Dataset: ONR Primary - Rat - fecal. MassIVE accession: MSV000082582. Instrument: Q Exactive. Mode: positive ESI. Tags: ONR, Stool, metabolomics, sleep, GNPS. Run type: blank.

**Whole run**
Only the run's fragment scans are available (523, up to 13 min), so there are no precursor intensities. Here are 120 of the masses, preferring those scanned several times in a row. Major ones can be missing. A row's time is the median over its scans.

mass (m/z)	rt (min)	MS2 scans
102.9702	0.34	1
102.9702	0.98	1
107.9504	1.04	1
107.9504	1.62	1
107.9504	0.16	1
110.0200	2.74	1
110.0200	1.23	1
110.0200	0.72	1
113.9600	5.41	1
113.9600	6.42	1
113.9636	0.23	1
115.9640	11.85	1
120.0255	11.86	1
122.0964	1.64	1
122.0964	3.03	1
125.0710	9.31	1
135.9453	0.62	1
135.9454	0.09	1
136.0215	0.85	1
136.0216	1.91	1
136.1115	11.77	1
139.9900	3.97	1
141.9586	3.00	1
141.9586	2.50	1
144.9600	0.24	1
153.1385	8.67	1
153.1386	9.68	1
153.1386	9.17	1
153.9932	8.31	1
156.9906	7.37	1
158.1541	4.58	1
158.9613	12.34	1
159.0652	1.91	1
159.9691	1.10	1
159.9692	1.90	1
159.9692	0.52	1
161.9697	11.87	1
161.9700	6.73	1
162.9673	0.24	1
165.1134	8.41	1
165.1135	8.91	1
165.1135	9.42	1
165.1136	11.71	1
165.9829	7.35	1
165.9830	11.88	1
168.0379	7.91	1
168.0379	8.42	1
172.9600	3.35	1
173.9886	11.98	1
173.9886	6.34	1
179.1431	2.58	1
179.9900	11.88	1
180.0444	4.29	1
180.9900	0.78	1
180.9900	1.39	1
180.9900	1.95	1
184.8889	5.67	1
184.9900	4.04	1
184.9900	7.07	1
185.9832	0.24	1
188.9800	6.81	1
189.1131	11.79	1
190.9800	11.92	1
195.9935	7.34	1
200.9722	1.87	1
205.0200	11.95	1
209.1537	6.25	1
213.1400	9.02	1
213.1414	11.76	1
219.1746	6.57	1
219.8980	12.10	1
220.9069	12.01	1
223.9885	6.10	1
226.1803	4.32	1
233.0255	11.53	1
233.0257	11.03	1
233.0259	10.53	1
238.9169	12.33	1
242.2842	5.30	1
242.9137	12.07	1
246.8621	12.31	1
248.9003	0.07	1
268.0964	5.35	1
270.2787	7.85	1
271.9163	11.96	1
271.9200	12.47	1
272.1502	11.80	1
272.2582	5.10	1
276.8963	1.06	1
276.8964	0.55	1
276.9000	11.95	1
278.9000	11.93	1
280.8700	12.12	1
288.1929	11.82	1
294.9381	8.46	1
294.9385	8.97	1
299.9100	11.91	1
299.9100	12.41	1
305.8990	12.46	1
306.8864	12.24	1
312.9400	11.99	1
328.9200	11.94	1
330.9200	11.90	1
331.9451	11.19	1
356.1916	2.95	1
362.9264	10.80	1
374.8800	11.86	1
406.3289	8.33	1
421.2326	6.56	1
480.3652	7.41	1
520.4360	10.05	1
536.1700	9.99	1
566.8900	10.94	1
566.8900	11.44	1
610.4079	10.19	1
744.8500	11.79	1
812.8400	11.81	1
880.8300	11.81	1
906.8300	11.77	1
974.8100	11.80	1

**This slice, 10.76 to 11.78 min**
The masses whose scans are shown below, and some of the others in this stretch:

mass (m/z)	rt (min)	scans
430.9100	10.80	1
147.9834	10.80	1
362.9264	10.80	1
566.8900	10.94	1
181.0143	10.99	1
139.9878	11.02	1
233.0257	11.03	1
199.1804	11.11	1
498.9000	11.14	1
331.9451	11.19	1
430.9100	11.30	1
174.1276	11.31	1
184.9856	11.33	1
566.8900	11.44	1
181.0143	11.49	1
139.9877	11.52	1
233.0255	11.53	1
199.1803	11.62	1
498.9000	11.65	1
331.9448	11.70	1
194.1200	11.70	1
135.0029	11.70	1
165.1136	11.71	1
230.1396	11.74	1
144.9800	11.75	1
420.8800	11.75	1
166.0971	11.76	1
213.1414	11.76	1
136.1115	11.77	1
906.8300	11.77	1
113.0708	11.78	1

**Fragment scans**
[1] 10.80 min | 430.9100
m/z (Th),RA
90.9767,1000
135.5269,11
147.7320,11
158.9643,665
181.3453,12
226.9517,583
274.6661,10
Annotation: Reads as salt cluster ion. Estimated probability 0.80.

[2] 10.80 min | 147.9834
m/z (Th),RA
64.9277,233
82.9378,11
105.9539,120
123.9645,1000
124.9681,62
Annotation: Reads as inorganic or metal-containing ion. Estimated probability 0.80.

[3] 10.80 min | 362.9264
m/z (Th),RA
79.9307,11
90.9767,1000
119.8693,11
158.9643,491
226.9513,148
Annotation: Reads as salt cluster ion. Estimated probability 0.94.

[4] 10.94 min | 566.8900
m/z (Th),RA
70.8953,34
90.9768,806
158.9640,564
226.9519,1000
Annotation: Reads as salt cluster ion. Estimated probability 0.80.

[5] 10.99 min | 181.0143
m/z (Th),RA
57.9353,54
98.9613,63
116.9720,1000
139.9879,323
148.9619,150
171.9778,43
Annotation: Reads as inorganic or metal-containing ion. Estimated probability 0.80.

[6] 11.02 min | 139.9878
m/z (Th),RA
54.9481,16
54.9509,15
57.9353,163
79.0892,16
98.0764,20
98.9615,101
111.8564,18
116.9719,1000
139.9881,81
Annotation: Reads as inorganic or metal-containing ion. Estimated probability 0.80.

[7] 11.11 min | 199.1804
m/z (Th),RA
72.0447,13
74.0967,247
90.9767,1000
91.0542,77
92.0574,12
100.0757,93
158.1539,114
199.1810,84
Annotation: Best ion formula, uncertain: C11H23N2O+. Some main peaks are unassigned, so the spectrum may be mixed.

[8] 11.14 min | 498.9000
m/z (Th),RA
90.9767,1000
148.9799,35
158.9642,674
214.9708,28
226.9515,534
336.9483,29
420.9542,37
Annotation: Reads as salt cluster ion. Estimated probability 0.96.

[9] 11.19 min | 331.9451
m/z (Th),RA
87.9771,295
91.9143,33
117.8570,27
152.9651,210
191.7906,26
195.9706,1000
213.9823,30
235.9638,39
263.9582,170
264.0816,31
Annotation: Reads as inorganic or metal-containing ion. Estimated probability 0.80.

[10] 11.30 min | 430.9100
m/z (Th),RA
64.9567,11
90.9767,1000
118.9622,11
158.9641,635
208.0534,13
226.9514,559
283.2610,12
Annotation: Reads as salt cluster ion. Estimated probability 0.80.

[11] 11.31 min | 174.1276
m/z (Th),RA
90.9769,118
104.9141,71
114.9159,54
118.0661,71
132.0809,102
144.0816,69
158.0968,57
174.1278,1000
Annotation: Likely formula C12H15N ([M+H]+, ion C12H16N+). Estimated probability 0.96.
Ranked candidates for C12H15N [M+H]+: 2,2,4-Trimethyl-1,2-dihydroquinoline, CC1=CC(C)(C)Nc2ccccc21: 0.47 | 2,3,4-trimethyl-1,2-dihydroquinoline, CC1=C(C)C(C)Nc2ccccc21: 0.04 | not listed: 0.49
Fragment ions: 118.0661 = C8H8N+ | 132.0809 = C9H10N+ | 144.0816 = C10H10N+ | 158.0968 = C11H12N+ | 174.1278 = precursor

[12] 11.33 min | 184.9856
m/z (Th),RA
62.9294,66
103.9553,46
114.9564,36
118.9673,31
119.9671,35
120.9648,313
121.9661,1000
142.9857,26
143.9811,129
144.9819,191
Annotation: Reads as inorganic or metal-containing ion. Estimated probability 0.80.

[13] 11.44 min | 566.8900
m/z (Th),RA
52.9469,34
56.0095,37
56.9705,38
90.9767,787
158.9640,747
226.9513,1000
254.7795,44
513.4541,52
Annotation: Reads as salt cluster ion. Estimated probability 0.80.

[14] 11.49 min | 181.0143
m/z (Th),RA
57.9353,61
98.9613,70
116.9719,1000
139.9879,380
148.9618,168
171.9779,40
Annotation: Reads as inorganic or metal-containing ion. Estimated probability 0.80.

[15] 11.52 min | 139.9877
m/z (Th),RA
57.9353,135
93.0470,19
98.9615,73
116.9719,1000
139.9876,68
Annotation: Reads as inorganic or metal-containing ion. Estimated probability 0.80.

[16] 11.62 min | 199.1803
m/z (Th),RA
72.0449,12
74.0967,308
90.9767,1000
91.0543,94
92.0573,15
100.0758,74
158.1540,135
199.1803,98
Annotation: Best ion formula, uncertain: C11H23N2O+. Some main peaks are unassigned, so the spectrum may be mixed.

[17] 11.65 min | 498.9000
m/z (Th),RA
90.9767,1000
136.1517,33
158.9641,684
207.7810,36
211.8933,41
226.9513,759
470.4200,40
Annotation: Reads as salt cluster ion. Estimated probability 0.96.

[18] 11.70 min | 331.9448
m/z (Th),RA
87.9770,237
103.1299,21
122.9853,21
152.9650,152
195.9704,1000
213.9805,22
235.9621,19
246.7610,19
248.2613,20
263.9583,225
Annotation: Reads as inorganic or metal-containing ion. Estimated probability 0.80.

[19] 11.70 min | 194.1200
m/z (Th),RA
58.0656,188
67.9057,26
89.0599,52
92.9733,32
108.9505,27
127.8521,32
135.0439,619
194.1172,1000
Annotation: Likely formula C11H15NO2 ([M+H]+, ion C11H16NO2+). Estimated probability 0.82.
Ranked candidates for C11H15NO2 [M+H]+: Butyl 4-aminobenzoate, CCCCOC(=O)c1ccc(N)cc1: 0.20 | pentyl pyridine-4-carboxylate, CCCCCOC(=O)c1ccncc1: 0.04 | not listed: 0.76
Fragment ions: 58.0656 = C3H8N+ | 135.0439 = C8H7O2+ | 194.1172 = precursor

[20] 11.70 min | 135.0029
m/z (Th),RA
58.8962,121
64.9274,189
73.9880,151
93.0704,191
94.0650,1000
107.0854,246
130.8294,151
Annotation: Not annotated.

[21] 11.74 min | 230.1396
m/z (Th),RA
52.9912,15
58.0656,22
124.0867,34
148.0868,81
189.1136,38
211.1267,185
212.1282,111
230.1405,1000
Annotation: The ion is C12H16N5+. This scan alone may not settle the call.

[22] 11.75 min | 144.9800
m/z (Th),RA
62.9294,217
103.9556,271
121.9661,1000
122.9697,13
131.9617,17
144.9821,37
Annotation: Reads as inorganic or metal-containing ion. This scan alone may not settle the call. Estimated probability 0.78.

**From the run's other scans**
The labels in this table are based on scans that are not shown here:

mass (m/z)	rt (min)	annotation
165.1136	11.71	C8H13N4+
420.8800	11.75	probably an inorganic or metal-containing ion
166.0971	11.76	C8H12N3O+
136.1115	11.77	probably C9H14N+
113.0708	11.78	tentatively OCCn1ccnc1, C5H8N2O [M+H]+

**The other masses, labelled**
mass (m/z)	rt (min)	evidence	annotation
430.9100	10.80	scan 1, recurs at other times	probably a salt cluster ion (perhaps background, or a peak's tail)
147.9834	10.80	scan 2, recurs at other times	probably an inorganic or metal-containing ion (perhaps background, or a peak's tail)
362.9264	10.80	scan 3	probably a salt cluster ion
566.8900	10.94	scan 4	probably a salt cluster ion
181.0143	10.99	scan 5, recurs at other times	probably an inorganic or metal-containing ion (perhaps background, or a peak's tail)
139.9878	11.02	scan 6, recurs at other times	probably an inorganic or metal-containing ion (perhaps background, or a peak's tail)
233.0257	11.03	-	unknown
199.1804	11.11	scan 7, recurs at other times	tentatively C11H23N2O+ (the spectrum may be mixed) (perhaps background, or a peak's tail)
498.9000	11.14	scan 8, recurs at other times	probably a salt cluster ion (perhaps background, or a peak's tail)
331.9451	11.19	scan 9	probably an inorganic or metal-containing ion
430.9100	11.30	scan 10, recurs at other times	probably a salt cluster ion (perhaps background, or a peak's tail)
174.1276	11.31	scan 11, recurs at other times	probably C12H15N [M+H]+ (perhaps background, or a peak's tail)
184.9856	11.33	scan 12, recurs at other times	probably an inorganic or metal-containing ion (perhaps background, or a peak's tail)
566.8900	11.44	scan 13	probably a salt cluster ion
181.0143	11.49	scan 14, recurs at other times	probably an inorganic or metal-containing ion (perhaps background, or a peak's tail)
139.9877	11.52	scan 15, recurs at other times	probably an inorganic or metal-containing ion (perhaps background, or a peak's tail)
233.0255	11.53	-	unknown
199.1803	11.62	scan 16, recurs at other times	tentatively C11H23N2O+ (the spectrum may be mixed) (perhaps background, or a peak's tail)
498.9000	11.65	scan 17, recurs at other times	probably a salt cluster ion (perhaps background, or a peak's tail)
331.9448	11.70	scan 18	probably an inorganic or metal-containing ion
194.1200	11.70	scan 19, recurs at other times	probably C11H15NO2 [M+H]+ (perhaps background, or a peak's tail)
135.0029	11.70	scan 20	unknown
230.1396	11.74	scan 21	probably C12H16N5+
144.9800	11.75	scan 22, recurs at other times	probably an inorganic or metal-containing ion (perhaps background, or a peak's tail)
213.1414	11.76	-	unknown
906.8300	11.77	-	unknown